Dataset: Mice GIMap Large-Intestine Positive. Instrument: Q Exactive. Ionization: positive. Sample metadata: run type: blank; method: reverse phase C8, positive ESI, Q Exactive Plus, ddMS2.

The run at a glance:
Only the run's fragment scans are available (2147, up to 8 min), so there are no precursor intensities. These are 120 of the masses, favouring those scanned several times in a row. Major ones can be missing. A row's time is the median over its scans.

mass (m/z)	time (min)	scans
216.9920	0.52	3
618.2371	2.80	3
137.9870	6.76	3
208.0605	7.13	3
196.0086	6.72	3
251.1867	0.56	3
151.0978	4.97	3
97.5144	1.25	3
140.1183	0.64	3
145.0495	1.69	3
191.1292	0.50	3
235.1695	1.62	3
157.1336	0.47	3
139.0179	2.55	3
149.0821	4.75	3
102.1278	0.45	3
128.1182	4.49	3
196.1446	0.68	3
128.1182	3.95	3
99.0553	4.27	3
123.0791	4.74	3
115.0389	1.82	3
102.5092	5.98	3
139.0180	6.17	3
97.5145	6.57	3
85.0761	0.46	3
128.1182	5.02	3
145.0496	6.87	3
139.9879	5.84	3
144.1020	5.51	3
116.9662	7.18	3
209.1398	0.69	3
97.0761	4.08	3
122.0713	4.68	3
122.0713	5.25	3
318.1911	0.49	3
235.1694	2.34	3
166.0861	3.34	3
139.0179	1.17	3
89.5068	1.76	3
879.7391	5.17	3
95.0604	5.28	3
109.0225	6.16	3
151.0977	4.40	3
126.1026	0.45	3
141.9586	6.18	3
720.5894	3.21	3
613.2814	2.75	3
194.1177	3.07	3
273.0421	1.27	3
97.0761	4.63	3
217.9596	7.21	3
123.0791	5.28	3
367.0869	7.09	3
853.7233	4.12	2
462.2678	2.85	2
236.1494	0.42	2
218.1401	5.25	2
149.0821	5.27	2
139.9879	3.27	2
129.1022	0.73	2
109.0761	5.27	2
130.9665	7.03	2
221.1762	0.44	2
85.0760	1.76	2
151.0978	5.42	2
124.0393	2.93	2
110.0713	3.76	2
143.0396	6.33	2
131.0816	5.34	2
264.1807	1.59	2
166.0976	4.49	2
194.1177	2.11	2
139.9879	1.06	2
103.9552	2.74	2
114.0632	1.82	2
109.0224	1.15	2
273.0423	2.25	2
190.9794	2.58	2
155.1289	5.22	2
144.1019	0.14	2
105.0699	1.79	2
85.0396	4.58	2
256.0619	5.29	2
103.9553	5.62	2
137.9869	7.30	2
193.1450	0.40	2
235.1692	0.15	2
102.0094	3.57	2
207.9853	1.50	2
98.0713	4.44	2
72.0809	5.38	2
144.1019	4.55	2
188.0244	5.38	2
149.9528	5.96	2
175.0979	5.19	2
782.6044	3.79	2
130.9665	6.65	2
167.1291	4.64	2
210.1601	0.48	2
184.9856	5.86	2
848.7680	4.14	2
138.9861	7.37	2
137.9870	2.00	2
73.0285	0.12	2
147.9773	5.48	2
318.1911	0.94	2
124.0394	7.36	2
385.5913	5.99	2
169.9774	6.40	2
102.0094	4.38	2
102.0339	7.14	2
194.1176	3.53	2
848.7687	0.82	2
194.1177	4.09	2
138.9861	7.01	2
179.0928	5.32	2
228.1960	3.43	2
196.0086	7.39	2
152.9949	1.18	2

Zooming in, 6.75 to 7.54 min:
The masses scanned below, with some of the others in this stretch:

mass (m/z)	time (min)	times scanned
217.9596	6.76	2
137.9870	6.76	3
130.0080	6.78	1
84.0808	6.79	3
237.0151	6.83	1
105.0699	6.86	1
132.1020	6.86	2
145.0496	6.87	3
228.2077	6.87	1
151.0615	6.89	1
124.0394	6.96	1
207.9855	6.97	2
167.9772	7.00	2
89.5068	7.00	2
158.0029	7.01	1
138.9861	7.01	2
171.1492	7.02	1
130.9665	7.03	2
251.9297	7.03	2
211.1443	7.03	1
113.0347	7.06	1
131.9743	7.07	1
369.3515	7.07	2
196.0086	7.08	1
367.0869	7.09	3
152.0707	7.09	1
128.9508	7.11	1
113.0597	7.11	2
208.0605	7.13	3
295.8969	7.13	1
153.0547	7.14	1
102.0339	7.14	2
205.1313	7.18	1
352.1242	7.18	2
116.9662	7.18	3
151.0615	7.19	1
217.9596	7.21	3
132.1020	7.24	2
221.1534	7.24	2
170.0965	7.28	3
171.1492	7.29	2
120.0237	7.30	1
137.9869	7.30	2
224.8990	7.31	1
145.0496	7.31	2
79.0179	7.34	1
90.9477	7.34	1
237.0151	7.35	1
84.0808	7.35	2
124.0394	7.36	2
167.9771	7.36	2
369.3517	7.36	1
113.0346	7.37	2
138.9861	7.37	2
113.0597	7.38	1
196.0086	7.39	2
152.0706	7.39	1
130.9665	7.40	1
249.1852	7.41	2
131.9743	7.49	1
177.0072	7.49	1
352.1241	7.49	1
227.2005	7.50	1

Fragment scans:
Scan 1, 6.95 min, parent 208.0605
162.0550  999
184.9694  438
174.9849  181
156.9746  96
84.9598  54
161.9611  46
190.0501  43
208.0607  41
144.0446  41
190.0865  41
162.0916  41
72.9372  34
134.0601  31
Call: C10H10NO4+; most likely C10H9NO4 as [M+H]+. No structure assigned.
Annotated peaks:
- 144.0446 = C9H6NO+
- 162.0550 = C9H8NO2+
- 190.0501 = C10H8NO3+
- 208.0607 = C10H10NO4+ precursor
Candidates for C10H9NO4 [M+H]+, with the chance of each:
- 2-(6-hydroxy-2-oxo-1,3-dihydroindol-3-yl)acetic acid, O=C(O)CC1C(=O)Nc2cc(O)ccc21, p=15%
- 2-(5-hydroxy-2-oxo-1,3-dihydroindol-3-yl)acetic acid, O=C(O)CC1C(=O)Nc2ccc(O)cc21 (in silico), p=7%
- 2-(7-hydroxy-2-oxo-1,3-dihydroindol-3-yl)acetic acid, O=C(O)CC1C(=O)Nc2c(O)cccc21, p=4%
- other, p=74%

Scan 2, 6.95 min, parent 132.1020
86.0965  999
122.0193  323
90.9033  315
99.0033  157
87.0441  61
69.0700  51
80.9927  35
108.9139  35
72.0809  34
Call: C6H14NO2+; most likely C6H13NO2 as [M+H]+. No structure assigned. Class: Carboxylic acids and derivatives.
Annotated peaks:
- 69.0700 = C5H9+
- 86.0965 = C5H12N+
- 87.0441 = C4H7O2+
Candidates for C6H13NO2 [M+H]+, with the chance of each:
- Leucine, CC(C)CC(N)C(=O)O, p=22%
- Isoleucine, CCC(C)C(N)C(=O)O, p=13%
- Norleucine, CCCCC(N)C(=O)O, p=3%
- other, p=62%

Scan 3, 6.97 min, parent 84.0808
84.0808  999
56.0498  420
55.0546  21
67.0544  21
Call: Ion formula C5H10N+; adduct and structure open.
Annotated peaks:
- 55.0546 = C4H7+
- 56.0498 = C3H6N+
- 67.0544 = C5H7+
- 84.0808 = C5H10N+ precursor

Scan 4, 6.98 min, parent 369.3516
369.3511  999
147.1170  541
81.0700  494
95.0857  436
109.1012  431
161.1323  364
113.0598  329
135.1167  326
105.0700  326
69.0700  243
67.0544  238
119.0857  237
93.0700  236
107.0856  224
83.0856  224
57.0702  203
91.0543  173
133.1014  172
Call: Ion formula C27H45+; adduct and structure open. Class: Steroids and steroid derivatives.
Annotated peaks:
- 57.0702 = C4H9+
- 67.0544 = C5H7+
- 69.0700 = C5H9+
- 81.0700 = C6H9+
- 83.0856 = C6H11+
- 91.0543 = C7H7+
- 93.0700 = C7H9+
- 95.0857 = C7H11+
- 105.0700 = C8H9+
- 107.0856 = C8H11+
- 109.1012 = C8H13+
- 119.0857 = C9H11+
- 133.1014 = C10H13+
- 135.1167 = C10H15+
- 147.1170 = C11H15+
- 161.1323 = C12H17+
- 369.3511 = C27H45+ precursor

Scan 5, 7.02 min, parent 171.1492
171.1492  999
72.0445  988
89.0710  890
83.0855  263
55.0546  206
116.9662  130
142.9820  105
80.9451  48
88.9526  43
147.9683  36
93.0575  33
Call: C9H19N2O+; most likely C9H18N2O as [M+H]+. No structure assigned.
Annotated peaks:
- 55.0546 = C4H7+
- 72.0445 = C3H6NO+
- 83.0855 = C6H11+
- 89.0710 = C3H9N2O+
- 171.1492 = C9H19N2O+ precursor
Candidates for C9H18N2O [M+H]+, with the chance of each:
- 3-Cyclohexyl-1,1-dimethylurea, CN(C)C(=O)NC1CCCCC1, p=28%
- other, p=72%

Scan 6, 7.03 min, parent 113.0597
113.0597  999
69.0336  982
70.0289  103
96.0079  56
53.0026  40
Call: Ion formula C6H9O2+; adduct and structure open.
Annotated peaks:
- 53.0026 = C3HO+
- 69.0336 = C4H5O+
- 113.0597 = C6H9O2+ precursor
Candidates for C6H10O3 [M+H-H2O]+, with the chance of each:
- (Hydroxyethyl)methacrylate, C=C(C)C(=O)OCCO, p=38%
- other, p=62%

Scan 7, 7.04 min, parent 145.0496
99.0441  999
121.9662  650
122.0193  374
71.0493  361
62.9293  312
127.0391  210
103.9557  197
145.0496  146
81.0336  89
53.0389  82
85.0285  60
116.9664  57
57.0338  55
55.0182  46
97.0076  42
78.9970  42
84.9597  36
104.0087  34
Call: Ion formula C6H9O4+; adduct and structure open.
Annotated peaks:
- 53.0389 = C4H5+
- 55.0182 = C3H3O+
- 57.0338 = C3H5O+
- 71.0493 = C4H7O+
- 81.0336 = C5H5O+
- 85.0285 = C4H5O2+
- 99.0441 = C5H7O2+
- 127.0391 = C6H7O3+
- 145.0496 = C6H9O4+ precursor

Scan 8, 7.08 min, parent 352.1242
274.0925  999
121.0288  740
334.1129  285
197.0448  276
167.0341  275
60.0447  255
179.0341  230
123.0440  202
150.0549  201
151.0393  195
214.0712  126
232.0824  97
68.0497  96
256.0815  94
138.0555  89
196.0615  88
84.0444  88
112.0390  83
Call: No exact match. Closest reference: Aceneuramic acid, CC(=O)NC(C(O)CC(=O)C(=O)O)C(O)C(O)C(O)CO ([M+H]+ 310.1133), shifted by +42.0106 (+C2H2O). (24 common, 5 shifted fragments) Ion C13H22NO10+, neutral C13H21NO10. The link is tentative.
Annotated peaks:
- 60.0447 = C2H6NO+
- 68.0497 = C4H6N+
- 84.0444 = C4H6NO+
- 112.0390 = C5H6NO2+
- 121.0288 = C7H5O2+
- 123.0440 = C7H7O2+
- 138.0555 = C7H8NO2+
- 150.0549 = C8H8NO2+
- 151.0393 = C8H7O3+
- 167.0341 = C8H7O4+
- 179.0341 = C9H7O4+
- 214.0712 = C9H12NO5+
- 232.0824 = C9H14NO6+
- 256.0815 = C11H14NO6+
- 274.0925 = C11H16NO7+
- 334.1129 = C13H20NO9+

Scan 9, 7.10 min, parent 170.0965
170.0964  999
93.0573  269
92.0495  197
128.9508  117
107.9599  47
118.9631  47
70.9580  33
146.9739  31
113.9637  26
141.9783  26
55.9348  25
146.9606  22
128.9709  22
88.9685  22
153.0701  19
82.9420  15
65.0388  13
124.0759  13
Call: Ion formula C12H12N+; adduct and structure open. Class: Benzene and substituted derivatives.
Annotated peaks:
- 65.0388 = C5H5+
- 92.0495 = C6H6N+
- 93.0573 = C6H7N+•
- 153.0701 = C12H9+
- 170.0964 = C12H12N+ precursor

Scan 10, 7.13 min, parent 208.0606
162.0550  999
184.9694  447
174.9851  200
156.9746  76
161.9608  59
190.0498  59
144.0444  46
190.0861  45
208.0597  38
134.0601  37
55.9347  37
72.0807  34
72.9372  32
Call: C10H10NO4+; most likely C10H9NO4 as [M+H]+. No structure assigned.
Annotated peaks:
- 144.0444 = C9H6NO+
- 162.0550 = C9H8NO2+
- 190.0498 = C10H8NO3+
- 208.0597 = C10H10NO4+ precursor
Candidates for C10H9NO4 [M+H]+, with the chance of each:
- 2-(6-hydroxy-2-oxo-1,3-dihydroindol-3-yl)acetic acid, O=C(O)CC1C(=O)Nc2cc(O)ccc21, p=15%
- 2-(5-hydroxy-2-oxo-1,3-dihydroindol-3-yl)acetic acid, O=C(O)CC1C(=O)Nc2ccc(O)cc21 (in silico), p=7%
- 2-(7-hydroxy-2-oxo-1,3-dihydroindol-3-yl)acetic acid, O=C(O)CC1C(=O)Nc2c(O)cccc21, p=4%
- other, p=74%

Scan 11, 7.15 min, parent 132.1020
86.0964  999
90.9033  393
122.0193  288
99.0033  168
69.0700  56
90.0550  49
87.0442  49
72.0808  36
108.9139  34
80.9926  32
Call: C6H14NO2+; most likely C6H13NO2 as [M+H]+. No structure assigned. Class: Carboxylic acids and derivatives.
Annotated peaks:
- 69.0700 = C5H9+
- 86.0964 = C5H12N+
- 87.0442 = C4H7O2+
- 90.0550 = C3H8NO2+
Candidates for C6H13NO2 [M+H]+, with the chance of each:
- Leucine, CC(C)CC(N)C(=O)O, p=22%
- Isoleucine, CCC(C)C(N)C(=O)O, p=13%
- Norleucine, CCCCC(N)C(=O)O, p=3%
- other, p=62%

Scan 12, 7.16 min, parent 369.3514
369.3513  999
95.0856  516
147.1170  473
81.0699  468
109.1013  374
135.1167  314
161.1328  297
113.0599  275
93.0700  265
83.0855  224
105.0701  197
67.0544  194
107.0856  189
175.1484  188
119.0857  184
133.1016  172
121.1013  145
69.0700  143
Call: Ion formula C27H45+; adduct and structure open. Class: Steroids and steroid derivatives.
Annotated peaks:
- 67.0544 = C5H7+
- 69.0700 = C5H9+
- 81.0699 = C6H9+
- 83.0855 = C6H11+
- 93.0700 = C7H9+
- 95.0856 = C7H11+
- 105.0701 = C8H9+
- 107.0856 = C8H11+
- 109.1013 = C8H13+
- 119.0857 = C9H11+
- 121.1013 = C9H13+
- 133.1016 = C10H13+
- 135.1167 = C10H15+
- 147.1170 = C11H15+
- 161.1328 = C12H17+
- 175.1484 = C13H19+
- 369.3513 = C27H45+ precursor

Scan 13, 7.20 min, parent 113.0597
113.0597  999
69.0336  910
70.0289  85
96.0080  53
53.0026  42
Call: Ion formula C6H9O2+; adduct and structure open.
Annotated peaks:
- 53.0026 = C3HO+
- 69.0336 = C4H5O+
- 113.0597 = C6H9O2+ precursor
Candidates for C6H10O3 [M+H-H2O]+, with the chance of each:
- (Hydroxyethyl)methacrylate, C=C(C)C(=O)OCCO, p=38%
- other, p=62%

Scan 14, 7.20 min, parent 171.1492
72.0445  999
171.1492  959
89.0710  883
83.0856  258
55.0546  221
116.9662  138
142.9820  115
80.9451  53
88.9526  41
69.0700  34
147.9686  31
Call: C9H19N2O+; most likely C9H18N2O as [M+H]+. No structure assigned.
Annotated peaks:
- 55.0546 = C4H7+
- 72.0445 = C3H6NO+
- 83.0856 = C6H11+
- 89.0710 = C3H9N2O+
- 171.1492 = C9H19N2O+ precursor
Candidates for C9H18N2O [M+H]+, with the chance of each:
- 3-Cyclohexyl-1,1-dimethylurea, CN(C)C(=O)NC1CCCCC1, p=28%
- other, p=72%

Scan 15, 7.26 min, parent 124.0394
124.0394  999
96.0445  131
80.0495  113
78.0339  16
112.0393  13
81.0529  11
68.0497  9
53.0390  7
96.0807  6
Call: Putatively nicotinic acid (C6H5NO2, [M+H]+): C(=O)(O)c1cccnc1 Could also be Isonicotinic acid (O=C(O)c1ccncc1). Class: Organoheterocyclic compounds / Pyridines and derivatives.
Annotated peaks:
- 53.0390 = C4H5+
- 68.0497 = C4H6N+
- 78.0339 = C5H4N+
- 80.0495 = C5H6N+
- 96.0445 = C5H6NO+
- 124.0394 = C6H6NO2+ precursor

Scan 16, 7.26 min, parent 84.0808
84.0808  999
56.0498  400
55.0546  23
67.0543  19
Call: Ion formula C5H10N+; adduct and structure open.
Annotated peaks:
- 55.0546 = C4H7+
- 56.0498 = C3H6N+
- 67.0543 = C5H7+
- 84.0808 = C5H10N+ precursor
Candidates, with the chance of each:
- Prolinol, OCC1CCCN1 as [M+H-H2O]+, p=19%
- piperidin-3-ol, OC1CCCNC1 as [M+H-H2O]+, p=10%
- Tetrahydropyridine, C1=CNCCC1 as [M+H]+, p=5%
- other, p=66%

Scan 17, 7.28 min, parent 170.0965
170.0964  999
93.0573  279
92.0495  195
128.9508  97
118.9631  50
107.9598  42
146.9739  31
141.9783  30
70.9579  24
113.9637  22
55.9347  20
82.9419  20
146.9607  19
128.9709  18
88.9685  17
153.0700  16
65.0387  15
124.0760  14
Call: Ion formula C12H12N+; adduct and structure open. Class: Benzene and substituted derivatives.
Annotated peaks:
- 65.0387 = C5H5+
- 92.0495 = C6H6N+
- 93.0573 = C6H7N+•
- 153.0700 = C12H9+
- 170.0964 = C12H12N+ precursor

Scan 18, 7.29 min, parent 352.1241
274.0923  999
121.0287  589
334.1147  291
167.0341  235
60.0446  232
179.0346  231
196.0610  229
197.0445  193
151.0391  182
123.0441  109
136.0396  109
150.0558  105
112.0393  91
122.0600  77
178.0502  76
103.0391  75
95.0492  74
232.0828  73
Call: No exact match. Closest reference: Aceneuramic acid, CC(=O)NC(C(O)CC(=O)C(=O)O)C(O)C(O)C(O)CO ([M+H]+ 310.1133), shifted by +42.0106 (+C2H2O). (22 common, 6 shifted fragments) Ion C13H22NO10+, neutral C13H21NO10. The link is tentative.
Annotated peaks:
- 60.0446 = C2H6NO+
- 95.0492 = C6H7O+
- 103.0391 = C4H7O3+
- 112.0393 = C5H6NO2+
- 121.0287 = C7H5O2+
- 122.0600 = C7H8NO+
- 123.0441 = C7H7O2+
- 136.0396 = C7H6NO2+
- 150.0558 = C8H8NO2+
- 151.0391 = C8H7O3+
- 167.0341 = C8H7O4+
- 178.0502 = C9H8NO3+
- 179.0346 = C9H7O4+
- 274.0923 = C11H16NO7+
- 334.1147 = C13H20NO9+

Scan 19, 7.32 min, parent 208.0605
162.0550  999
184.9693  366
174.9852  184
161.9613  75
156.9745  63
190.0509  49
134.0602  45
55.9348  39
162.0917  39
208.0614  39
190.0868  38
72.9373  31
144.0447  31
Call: C10H10NO4+; most likely C10H9NO4 as [M+H]+. No structure assigned.
Annotated peaks:
- 134.0602 = C8H8NO+
- 162.0550 = C9H8NO2+
- 190.0509 = C10H8NO3+
- 208.0614 = C10H10NO4+ precursor
Candidates for C10H9NO4 [M+H]+, with the chance of each:
- 2-(6-hydroxy-2-oxo-1,3-dihydroindol-3-yl)acetic acid, O=C(O)CC1C(=O)Nc2cc(O)ccc21, p=15%
- 2-(5-hydroxy-2-oxo-1,3-dihydroindol-3-yl)acetic acid, O=C(O)CC1C(=O)Nc2ccc(O)cc21 (in silico), p=7%
- 2-(7-hydroxy-2-oxo-1,3-dihydroindol-3-yl)acetic acid, O=C(O)CC1C(=O)Nc2c(O)cccc21, p=4%
- other, p=74%

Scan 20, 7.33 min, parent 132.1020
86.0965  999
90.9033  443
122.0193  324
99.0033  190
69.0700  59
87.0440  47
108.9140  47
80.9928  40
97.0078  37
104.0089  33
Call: C6H14NO2+; most likely C6H13NO2 as [M+H]+. No structure assigned. Class: Carboxylic acids and derivatives.
Annotated peaks:
- 69.0700 = C5H9+
- 86.0965 = C5H12N+
- 87.0440 = C4H7O2+
Candidates for C6H13NO2 [M+H]+, with the chance of each:
- Leucine, CC(C)CC(N)C(=O)O, p=22%
- Isoleucine, CCC(C)C(N)C(=O)O, p=13%
- Norleucine, CCCCC(N)C(=O)O, p=3%
- other, p=62%

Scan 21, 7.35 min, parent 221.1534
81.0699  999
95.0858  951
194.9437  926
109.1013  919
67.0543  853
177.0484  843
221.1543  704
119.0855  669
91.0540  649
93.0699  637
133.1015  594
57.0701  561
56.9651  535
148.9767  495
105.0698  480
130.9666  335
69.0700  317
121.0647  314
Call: Ion formula C14H21O2+; adduct and structure open.
Annotated peaks:
- 57.0701 = C4H9+
- 67.0543 = C5H7+
- 69.0700 = C5H9+
- 81.0699 = C6H9+
- 91.0540 = C7H7+
- 93.0699 = C7H9+
- 95.0858 = C7H11+
- 105.0698 = C8H9+
- 109.1013 = C8H13+
- 119.0855 = C9H11+
- 121.0647 = C8H9O+
- 133.1015 = C10H13+
- 221.1543 = C14H21O2+ precursor

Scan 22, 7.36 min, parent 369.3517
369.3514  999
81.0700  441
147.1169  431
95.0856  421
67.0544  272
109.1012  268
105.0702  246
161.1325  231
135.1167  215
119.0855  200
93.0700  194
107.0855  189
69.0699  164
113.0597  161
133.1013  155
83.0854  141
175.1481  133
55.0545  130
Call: Ion formula C27H45+; adduct and structure open. Class: Steroids and steroid derivatives.
Annotated peaks:
- 55.0545 = C4H7+
- 67.0544 = C5H7+
- 69.0699 = C5H9+
- 81.0700 = C6H9+
- 83.0854 = C6H11+
- 93.0700 = C7H9+
- 95.0856 = C7H11+
- 105.0702 = C8H9+
- 107.0855 = C8H11+
- 109.1012 = C8H13+
- 119.0855 = C9H11+
- 133.1013 = C10H13+
- 135.1167 = C10H15+
- 147.1169 = C11H15+
- 161.1325 = C12H17+
- 175.1481 = C13H19+
- 369.3514 = C27H45+ precursor

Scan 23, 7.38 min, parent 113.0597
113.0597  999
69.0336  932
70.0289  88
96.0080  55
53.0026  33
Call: Ion formula C6H9O2+; adduct and structure open.
Annotated peaks:
- 69.0336 = C4H5O+
- 113.0597 = C6H9O2+ precursor
Candidates for C6H10O3 [M+H-H2O]+, with the chance of each:
- (Hydroxyethyl)methacrylate, C=C(C)C(=O)OCCO, p=38%
- other, p=62%

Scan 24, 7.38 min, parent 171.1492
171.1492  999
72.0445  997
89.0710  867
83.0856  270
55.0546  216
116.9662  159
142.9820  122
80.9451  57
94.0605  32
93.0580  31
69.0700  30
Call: C9H19N2O+; most likely C9H18N2O as [M+H]+. No structure assigned.
Annotated peaks:
- 55.0546 = C4H7+
- 72.0445 = C3H6NO+
- 83.0856 = C6H11+
- 89.0710 = C3H9N2O+
- 171.1492 = C9H19N2O+ precursor
Candidates for C9H18N2O [M+H]+, with the chance of each:
- 3-Cyclohexyl-1,1-dimethylurea, CN(C)C(=O)NC1CCCCC1, p=28%
- other, p=72%

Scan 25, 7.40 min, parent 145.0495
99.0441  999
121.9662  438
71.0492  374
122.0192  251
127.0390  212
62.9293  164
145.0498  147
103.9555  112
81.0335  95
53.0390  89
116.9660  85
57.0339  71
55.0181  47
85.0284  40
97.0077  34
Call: Ion formula C6H9O4+; adduct and structure open.
Annotated peaks:
- 53.0390 = C4H5+
- 55.0181 = C3H3O+
- 57.0339 = C3H5O+
- 71.0492 = C4H7O+
- 81.0335 = C5H5O+
- 99.0441 = C5H7O2+
- 127.0390 = C6H7O3+
- 145.0498 = C6H9O4+ precursor

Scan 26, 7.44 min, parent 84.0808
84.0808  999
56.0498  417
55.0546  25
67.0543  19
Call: Ion formula C5H10N+; adduct and structure open.
Annotated peaks:
- 55.0546 = C4H7+
- 56.0498 = C3H6N+
- 67.0543 = C5H7+
- 84.0808 = C5H10N+ precursor

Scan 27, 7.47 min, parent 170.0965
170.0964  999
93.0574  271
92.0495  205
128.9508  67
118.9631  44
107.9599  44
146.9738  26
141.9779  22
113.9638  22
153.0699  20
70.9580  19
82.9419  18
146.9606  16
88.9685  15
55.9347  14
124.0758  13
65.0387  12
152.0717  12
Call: Ion formula C12H12N+; adduct and structure open. Class: Benzene and substituted derivatives.
Annotated peaks:
- 65.0387 = C5H5+
- 92.0495 = C6H6N+
- 93.0574 = C6H7N+•
- 153.0699 = C12H9+
- 170.0964 = C12H12N+ precursor

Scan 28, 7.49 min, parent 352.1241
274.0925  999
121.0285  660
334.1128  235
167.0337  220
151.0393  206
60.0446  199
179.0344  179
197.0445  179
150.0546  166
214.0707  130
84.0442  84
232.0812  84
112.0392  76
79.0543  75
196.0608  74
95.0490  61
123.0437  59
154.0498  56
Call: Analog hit: Aceneuramic acid | CC(=O)NC(C(O)CC(=O)C(=O)O)C(O)C(O)C(O)CO | [M+H]+ | delta +42.0106 | +C2H2O. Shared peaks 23, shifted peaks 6. So [M+H]+ of C13H21NO10. Probably an acetyl group added; the site is not known. The formula is firmer than the structure.
Annotated peaks:
- 60.0446 = C2H6NO+
- 84.0442 = C4H6NO+
- 95.0490 = C6H7O+
- 112.0392 = C5H6NO2+
- 121.0285 = C7H5O2+
- 123.0437 = C7H7O2+
- 150.0546 = C8H8NO2+
- 151.0393 = C8H7O3+
- 154.0498 = C7H8NO3+
- 167.0337 = C8H7O4+
- 179.0344 = C9H7O4+
- 214.0707 = C9H12NO5+
- 232.0812 = C9H14NO6+
- 274.0925 = C11H16NO7+
- 334.1128 = C13H20NO9+

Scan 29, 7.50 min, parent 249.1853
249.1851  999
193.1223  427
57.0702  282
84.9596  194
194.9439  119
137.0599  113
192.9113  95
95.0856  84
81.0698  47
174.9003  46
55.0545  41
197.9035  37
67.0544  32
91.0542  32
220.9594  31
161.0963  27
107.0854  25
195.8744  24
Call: Ion formula C16H25O2+; adduct and structure open.
Annotated peaks:
- 55.0545 = C4H7+
- 57.0702 = C4H9+
- 67.0544 = C5H7+
- 81.0698 = C6H9+
- 91.0542 = C7H7+
- 95.0856 = C7H11+
- 107.0854 = C8H11+
- 137.0599 = C8H9O2+
- 161.0963 = C11H13O+
- 193.1223 = C12H17O2+
- 249.1851 = C16H25O2+ precursor

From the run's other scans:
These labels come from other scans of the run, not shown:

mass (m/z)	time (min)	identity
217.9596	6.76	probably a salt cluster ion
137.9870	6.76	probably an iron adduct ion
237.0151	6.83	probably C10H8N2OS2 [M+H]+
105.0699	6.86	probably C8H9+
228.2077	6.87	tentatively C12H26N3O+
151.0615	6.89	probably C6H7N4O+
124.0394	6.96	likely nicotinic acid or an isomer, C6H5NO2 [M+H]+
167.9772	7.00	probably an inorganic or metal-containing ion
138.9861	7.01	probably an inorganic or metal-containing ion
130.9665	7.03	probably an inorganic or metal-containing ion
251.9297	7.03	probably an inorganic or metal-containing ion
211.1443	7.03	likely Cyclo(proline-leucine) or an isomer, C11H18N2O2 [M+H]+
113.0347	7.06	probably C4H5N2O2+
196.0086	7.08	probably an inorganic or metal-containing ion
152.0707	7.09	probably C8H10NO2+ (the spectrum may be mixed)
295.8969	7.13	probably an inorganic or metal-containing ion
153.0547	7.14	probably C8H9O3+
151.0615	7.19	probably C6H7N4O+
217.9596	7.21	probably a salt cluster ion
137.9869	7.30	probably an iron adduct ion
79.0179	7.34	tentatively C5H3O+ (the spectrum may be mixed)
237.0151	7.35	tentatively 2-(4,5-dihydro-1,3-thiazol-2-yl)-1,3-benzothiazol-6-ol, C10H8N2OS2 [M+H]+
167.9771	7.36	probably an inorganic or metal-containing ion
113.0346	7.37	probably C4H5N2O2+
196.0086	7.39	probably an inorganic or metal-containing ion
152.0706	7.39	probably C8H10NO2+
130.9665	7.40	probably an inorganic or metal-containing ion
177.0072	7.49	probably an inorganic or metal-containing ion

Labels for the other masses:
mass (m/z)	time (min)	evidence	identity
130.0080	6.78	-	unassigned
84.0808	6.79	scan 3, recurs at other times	C5H10N+ (perhaps background, or a peak's tail)
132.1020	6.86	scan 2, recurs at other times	probably C6H13NO2 [M+H]+ (perhaps background, or a peak's tail)
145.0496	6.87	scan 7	C6H9O4+
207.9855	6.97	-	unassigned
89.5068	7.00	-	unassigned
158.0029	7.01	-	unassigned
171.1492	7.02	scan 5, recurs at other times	probably C9H18N2O [M+H]+ (perhaps background, or a peak's tail)
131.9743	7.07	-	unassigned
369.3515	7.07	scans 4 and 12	C27H45+
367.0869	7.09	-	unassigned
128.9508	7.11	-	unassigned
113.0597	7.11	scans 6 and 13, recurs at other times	C6H9O2+ (perhaps background, or a peak's tail)
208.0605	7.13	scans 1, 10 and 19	probably C10H9NO4 [M+H]+
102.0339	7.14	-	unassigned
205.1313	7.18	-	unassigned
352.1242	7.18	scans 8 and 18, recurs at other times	probably C13H21NO10 [M+H]+ (perhaps background, or a peak's tail)
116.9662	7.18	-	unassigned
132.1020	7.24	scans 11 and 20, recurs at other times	probably C6H13NO2 [M+H]+ (perhaps background, or a peak's tail)
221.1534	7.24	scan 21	C14H21O2+
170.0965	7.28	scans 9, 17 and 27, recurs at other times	C12H12N+ (perhaps background, or a peak's tail)
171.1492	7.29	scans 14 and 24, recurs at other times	probably C9H18N2O [M+H]+ (perhaps background, or a peak's tail)
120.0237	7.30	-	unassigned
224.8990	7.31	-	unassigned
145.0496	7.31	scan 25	C6H9O4+
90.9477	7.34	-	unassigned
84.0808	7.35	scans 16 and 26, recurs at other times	C5H10N+ (perhaps background, or a peak's tail)
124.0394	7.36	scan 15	putatively nicotinic acid or an isomer, C6H5NO2 [M+H]+
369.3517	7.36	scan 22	C27H45+
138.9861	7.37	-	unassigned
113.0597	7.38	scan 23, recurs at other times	C6H9O2+ (perhaps background, or a peak's tail)
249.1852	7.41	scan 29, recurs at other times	C16H25O2+ (perhaps background, or a peak's tail)
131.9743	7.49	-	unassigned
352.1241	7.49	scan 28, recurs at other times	probably C13H21NO10 [M+H]+ (perhaps background, or a peak's tail)
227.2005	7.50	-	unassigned